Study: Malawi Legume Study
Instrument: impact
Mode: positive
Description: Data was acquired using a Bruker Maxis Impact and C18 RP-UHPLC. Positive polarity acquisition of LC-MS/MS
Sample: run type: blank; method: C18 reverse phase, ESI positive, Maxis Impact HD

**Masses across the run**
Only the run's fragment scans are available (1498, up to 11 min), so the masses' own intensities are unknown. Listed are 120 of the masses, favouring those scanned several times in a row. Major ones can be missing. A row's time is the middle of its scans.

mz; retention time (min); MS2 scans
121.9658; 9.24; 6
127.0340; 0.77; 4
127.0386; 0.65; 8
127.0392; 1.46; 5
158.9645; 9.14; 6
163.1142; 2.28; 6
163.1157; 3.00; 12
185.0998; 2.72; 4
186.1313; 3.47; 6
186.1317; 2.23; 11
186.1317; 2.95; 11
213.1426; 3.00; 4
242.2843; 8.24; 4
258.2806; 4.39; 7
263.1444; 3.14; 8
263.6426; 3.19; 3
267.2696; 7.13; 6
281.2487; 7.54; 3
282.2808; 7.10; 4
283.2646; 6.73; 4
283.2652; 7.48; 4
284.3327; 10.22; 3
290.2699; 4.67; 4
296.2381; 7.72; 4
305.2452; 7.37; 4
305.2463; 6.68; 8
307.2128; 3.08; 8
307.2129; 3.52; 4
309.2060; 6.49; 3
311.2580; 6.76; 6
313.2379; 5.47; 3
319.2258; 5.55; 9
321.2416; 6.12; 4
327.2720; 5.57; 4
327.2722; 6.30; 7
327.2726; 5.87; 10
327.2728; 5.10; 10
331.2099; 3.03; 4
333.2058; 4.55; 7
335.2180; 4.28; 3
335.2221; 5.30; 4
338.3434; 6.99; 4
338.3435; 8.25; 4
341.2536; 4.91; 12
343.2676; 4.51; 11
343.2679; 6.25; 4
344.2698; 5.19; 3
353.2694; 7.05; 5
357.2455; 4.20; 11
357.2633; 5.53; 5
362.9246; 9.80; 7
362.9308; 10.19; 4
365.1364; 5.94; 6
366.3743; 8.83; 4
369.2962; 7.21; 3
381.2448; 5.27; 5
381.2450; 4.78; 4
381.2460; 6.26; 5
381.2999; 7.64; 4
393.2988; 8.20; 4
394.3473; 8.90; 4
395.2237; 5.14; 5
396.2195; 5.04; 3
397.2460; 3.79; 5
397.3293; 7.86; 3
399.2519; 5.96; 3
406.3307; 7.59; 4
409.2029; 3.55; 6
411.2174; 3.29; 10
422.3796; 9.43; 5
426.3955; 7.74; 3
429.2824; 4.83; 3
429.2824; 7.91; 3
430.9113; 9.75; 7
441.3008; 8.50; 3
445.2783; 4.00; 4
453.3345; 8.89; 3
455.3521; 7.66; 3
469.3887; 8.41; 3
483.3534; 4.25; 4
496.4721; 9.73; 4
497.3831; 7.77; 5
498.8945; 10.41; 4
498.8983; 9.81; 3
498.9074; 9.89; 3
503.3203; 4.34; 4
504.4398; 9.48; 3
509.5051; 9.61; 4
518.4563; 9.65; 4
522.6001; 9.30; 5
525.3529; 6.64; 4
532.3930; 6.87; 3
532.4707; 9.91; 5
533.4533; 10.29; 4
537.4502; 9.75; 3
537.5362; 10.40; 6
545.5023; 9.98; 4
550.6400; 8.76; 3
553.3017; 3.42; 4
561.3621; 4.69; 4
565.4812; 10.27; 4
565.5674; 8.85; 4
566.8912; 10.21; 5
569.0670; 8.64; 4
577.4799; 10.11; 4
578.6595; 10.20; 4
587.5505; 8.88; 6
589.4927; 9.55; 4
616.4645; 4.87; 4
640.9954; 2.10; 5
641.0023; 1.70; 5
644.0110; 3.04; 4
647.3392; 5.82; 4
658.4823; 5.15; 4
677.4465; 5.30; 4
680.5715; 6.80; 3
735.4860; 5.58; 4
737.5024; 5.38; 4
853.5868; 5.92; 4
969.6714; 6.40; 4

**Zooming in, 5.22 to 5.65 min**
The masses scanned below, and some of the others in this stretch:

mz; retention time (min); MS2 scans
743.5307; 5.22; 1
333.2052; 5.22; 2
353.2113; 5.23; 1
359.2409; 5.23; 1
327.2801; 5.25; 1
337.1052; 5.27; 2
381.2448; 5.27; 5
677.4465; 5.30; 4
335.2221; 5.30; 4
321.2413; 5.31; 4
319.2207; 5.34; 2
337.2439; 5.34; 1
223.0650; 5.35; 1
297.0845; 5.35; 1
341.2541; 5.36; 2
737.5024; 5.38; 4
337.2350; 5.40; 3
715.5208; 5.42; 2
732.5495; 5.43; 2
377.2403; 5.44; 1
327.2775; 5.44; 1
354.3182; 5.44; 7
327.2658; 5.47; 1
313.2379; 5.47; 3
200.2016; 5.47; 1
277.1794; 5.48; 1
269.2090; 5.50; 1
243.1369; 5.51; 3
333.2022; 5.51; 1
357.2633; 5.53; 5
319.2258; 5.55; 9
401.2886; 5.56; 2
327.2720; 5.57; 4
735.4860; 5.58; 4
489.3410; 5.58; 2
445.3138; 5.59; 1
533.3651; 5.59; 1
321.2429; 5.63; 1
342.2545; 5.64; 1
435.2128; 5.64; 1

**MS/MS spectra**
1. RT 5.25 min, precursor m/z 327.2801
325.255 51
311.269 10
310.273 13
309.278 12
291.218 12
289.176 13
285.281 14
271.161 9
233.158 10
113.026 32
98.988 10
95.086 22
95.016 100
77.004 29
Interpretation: Fragments with one fitting formula: 95.086 C7H11+. No confident formula. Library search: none.

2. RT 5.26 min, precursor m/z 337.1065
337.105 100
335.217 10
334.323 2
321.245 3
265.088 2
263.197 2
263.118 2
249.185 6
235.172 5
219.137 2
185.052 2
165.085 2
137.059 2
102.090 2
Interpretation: Best ion formula, uncertain: C20H17O5+. This scan alone may not settle the call.

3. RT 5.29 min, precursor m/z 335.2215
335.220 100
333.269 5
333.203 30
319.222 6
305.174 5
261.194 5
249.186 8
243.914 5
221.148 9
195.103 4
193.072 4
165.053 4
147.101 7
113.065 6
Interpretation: Assigned product ions: 305.174 C18H25O4+, 249.186 C16H25O2+, 195.103 C11H15O3+, 147.101 C7H15O3+. Best ion formula, uncertain: C20H31O4+.

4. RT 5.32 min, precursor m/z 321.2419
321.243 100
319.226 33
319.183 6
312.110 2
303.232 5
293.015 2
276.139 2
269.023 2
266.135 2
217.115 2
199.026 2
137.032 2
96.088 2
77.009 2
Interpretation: Mass differences fit H2O to 303.232. The ion is C20H33O3+.

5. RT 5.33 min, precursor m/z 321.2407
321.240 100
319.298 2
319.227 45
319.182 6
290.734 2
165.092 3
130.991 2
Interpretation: The ion is C20H33O3+. This scan alone may not settle the call.

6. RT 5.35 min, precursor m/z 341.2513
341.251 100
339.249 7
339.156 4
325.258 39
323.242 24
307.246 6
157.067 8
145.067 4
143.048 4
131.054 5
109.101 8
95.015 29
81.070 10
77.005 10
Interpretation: Mass differences fit H2O to 323.242. Assigned ions: 323.242 C20H35OS+, 95.015 C2H7O2S+, 81.070 C6H9+. C20H37O2S+; most likely C20H36O2S as [M+H]+. No structure assigned. Confidence 0.73.
Possible structures for C20H36O2S [M+H]+ (probability):
CCC=CCC=CCC=CCCCCCCCCS(=O)CCO (in silico): 0.14
something else: 0.86

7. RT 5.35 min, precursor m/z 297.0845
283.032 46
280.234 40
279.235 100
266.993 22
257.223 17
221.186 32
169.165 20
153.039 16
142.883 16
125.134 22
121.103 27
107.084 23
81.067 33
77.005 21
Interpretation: No confident formula. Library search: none.

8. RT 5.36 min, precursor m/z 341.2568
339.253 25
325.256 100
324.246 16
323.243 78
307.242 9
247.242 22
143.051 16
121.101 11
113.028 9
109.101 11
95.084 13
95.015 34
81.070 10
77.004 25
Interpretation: Fragments with one fitting formula: 121.101 C9H13+, 109.101 C8H13+, 81.070 C6H9+. No confident formula. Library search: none.

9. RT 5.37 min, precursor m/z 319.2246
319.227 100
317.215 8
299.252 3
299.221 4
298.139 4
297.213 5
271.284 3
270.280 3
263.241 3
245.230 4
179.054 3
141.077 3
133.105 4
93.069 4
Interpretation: Best ion formula, uncertain: C20H31O3+. This scan alone may not settle the call.

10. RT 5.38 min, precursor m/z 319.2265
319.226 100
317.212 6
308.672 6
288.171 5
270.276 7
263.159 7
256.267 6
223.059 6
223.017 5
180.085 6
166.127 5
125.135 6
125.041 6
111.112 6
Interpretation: Best ion formula, uncertain: C20H31O3+.

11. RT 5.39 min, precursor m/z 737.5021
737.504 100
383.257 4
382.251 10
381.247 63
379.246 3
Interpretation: Best ion formula, uncertain: C36H74NaO13+. This ion alone may not settle the call. Confidence 0.73.

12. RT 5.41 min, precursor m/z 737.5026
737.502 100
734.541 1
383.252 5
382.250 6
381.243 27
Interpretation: Best ion formula, uncertain: C36H74NaO13+. This ion alone may not settle the call. Confidence 0.78.

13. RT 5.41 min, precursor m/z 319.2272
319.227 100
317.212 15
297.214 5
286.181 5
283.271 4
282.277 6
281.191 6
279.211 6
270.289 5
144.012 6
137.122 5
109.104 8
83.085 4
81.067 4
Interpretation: Best ion formula, uncertain: C20H31O3+.

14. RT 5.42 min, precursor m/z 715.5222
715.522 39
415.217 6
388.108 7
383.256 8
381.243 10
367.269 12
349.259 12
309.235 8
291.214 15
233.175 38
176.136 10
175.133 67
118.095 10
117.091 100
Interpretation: Assigned ions: 233.175 C12H25O4+, 175.133 C9H19O3+, 117.091 C6H13O2+. Tentatively PPG (12), CC(O)COC(C)COC(C)COC(C)COC(C)COC(C)COC(C)COC(C)COC(C)COC(C)COC(C)COC(C)CO (C36H74O13, [M+H]+). Confidence 0.70. Class: Organooxygen compounds.
Possible structures for C36H74O13 [M+H]+ (probability):
PPG (12), CC(O)COC(C)COC(C)COC(C)COC(C)COC(C)COC(C)COC(C)COC(C)COC(C)COC(C)COC(C)CO: 0.70
something else: 0.30

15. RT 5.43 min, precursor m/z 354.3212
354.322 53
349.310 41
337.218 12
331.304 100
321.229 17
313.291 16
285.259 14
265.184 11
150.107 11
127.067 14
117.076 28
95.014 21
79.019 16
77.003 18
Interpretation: Fragments with one fitting formula: 95.014 C5H3O2+, 79.019 C5H3O+. No confident formula. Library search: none.

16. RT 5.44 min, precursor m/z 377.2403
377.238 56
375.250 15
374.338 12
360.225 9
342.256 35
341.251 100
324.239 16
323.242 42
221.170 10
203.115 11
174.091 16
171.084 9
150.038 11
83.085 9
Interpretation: Fragments with one fitting formula: 83.085 C6H11+. No confident formula. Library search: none.

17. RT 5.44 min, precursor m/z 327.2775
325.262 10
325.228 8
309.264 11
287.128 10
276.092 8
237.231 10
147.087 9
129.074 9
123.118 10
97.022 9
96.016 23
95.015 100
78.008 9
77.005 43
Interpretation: Fragments with one fitting formula: 123.118 C9H15+. No confident formula. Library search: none.

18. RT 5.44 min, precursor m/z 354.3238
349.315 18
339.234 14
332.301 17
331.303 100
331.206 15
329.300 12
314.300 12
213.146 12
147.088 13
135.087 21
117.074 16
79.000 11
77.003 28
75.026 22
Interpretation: No confident formula. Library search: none.

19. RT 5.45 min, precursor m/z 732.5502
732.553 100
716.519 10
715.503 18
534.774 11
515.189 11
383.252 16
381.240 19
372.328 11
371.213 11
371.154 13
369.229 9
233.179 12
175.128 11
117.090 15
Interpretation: Elutes with scan 14, and the two masses fit one molecule, C36H74O13, as [M+H]+ there and [M+NH4]+ here. From this scan alone: Best ion formula, uncertain: C40H79NO8P+. This scan alone may not settle the call.

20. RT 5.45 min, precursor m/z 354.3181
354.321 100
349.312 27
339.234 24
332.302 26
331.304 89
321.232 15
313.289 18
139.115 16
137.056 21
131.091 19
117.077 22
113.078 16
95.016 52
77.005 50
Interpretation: No confident formula. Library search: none.

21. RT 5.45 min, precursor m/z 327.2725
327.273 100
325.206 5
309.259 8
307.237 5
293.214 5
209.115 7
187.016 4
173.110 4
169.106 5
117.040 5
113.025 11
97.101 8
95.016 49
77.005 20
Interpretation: Fragments with one fitting formula: 97.101 C7H13+. No confident formula. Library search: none.

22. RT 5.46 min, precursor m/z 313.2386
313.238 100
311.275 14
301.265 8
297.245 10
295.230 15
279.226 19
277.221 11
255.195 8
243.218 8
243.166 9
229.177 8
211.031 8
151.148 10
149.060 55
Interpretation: Mass differences fit H2O to 295.230. Best ion formula, uncertain: C18H33O4+. This scan alone may not settle the call.

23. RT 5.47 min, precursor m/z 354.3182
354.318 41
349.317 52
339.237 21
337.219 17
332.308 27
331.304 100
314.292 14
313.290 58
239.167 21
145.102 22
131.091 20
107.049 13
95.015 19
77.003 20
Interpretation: Fragments with one fitting formula: 145.102 C11H13+. No confident formula. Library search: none.

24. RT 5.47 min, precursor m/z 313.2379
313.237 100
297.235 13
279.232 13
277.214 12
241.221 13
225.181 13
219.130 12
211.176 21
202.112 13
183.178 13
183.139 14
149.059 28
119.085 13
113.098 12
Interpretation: Fragments: 183.139 C11H19O2+, 149.059 C9H9O2+. Best ion formula, uncertain: C18H33O4+.

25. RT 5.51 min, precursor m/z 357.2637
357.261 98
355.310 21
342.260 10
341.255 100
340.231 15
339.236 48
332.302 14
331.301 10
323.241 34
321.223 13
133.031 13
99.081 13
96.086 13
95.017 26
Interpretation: Fragments with one fitting formula: 99.081 C6H11O+. No confident formula. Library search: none.

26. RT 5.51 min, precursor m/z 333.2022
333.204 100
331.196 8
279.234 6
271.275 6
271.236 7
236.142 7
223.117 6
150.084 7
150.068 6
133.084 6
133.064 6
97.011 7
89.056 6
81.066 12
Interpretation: Best ion formula, uncertain: C18H30NaO4+. This ion alone may not settle the call.

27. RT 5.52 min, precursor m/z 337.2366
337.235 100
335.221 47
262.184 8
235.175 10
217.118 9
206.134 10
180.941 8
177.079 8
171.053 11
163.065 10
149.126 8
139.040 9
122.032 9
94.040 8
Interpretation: Best ion formula, uncertain: C20H33O4+. This scan alone may not settle the call.

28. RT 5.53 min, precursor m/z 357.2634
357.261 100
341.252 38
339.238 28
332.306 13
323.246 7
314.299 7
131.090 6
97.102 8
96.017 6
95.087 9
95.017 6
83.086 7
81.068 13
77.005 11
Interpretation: Fragments with one fitting formula: 97.102 C7H13+, 95.087 C7H11+, 83.086 C6H11+. No confident formula. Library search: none.

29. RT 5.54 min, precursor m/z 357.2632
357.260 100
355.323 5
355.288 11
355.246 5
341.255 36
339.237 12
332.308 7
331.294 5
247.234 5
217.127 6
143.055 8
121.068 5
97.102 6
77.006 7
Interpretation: Fragments with one fitting formula: 97.102 C7H13+. No confident formula. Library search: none.

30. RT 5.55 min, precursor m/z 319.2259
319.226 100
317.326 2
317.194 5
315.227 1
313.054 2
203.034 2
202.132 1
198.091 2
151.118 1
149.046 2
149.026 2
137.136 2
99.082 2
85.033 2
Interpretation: Best ion formula, uncertain: C20H31O3+. This scan alone may not settle the call.

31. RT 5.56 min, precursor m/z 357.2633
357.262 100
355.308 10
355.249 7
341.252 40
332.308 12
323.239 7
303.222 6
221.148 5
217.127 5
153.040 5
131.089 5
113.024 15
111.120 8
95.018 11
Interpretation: Fragments with one fitting formula: 113.024 C5H5O3+. No confident formula. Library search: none.

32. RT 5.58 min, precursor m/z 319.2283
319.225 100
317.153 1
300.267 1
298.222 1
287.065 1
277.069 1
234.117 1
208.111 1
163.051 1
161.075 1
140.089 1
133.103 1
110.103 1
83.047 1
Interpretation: Best ion formula, uncertain: C20H31O3+. This scan alone may not settle the call.

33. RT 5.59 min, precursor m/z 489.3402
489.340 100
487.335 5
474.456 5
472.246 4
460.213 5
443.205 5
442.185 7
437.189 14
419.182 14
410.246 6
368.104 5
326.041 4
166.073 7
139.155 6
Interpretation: No confident formula. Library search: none.

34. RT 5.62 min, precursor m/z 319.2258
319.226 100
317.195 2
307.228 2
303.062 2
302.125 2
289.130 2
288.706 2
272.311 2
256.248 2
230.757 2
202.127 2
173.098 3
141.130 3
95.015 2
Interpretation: Best ion formula, uncertain: C20H31O3+. This scan alone may not settle the call.

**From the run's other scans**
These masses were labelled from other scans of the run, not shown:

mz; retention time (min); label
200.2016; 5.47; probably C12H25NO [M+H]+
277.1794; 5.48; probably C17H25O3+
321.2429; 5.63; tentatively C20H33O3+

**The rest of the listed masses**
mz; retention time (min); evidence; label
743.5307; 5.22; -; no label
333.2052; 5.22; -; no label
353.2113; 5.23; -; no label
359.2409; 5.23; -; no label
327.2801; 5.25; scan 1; no label
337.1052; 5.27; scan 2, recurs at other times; tentatively C20H17O5+ (perhaps background, or a peak's tail)
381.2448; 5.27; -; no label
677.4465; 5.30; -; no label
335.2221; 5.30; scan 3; tentatively C20H31O4+
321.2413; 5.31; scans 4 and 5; probably C20H33O3+
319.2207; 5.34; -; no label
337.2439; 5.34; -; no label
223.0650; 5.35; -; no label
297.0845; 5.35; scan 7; no label
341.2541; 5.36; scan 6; probably C20H36O2S [M+H]+
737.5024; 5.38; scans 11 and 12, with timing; probably [M+Na]+ of the molecule that gives 715.5208 (tentatively PPG (12)), usually a lab contaminant
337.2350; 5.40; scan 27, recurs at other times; tentatively C20H33O4+ (perhaps background, or a peak's tail)
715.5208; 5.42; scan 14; tentatively PPG (12), C36H74O13 [M+H]+, usually a lab contaminant
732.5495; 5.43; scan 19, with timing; tentatively C40H79NO8P+, though it may just be [M+NH4]+ of the molecule that gives 715.5208 (tentatively PPG (12)), usually a lab contaminant
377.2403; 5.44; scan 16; no label
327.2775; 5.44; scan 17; no label
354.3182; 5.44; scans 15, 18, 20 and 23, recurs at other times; no label (perhaps background, or a peak's tail)
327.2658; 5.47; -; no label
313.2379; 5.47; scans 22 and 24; tentatively C18H33O4+, in a PEG-type series, so probably a contaminant
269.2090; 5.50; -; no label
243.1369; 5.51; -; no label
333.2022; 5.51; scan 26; tentatively C18H30NaO4+
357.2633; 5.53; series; probably a PEG-type polymer or detergent, one of a series 44.026 Da apart in neutral mass
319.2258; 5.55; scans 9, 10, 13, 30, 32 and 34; tentatively C20H31O3+
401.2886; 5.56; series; probably a PEG-type polymer or detergent, one of a series 44.026 Da apart in neutral mass
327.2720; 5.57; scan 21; no label
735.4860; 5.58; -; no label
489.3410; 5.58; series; probably a PEG-type polymer or detergent, one of a series 44.026 Da apart in neutral mass
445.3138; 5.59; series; probably a PEG-type polymer or detergent, one of a series 44.026 Da apart in neutral mass
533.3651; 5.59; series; probably a PEG-type polymer or detergent, one of a series 44.026 Da apart in neutral mass
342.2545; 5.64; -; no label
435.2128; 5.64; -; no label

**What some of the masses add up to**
- At 5.42 min, 2 masses probably come from one molecule, tentatively PPG (12) (C36H74O13), usually a lab contaminant: 715.5208 [M+H]+ and 737.5024 [M+Na]+.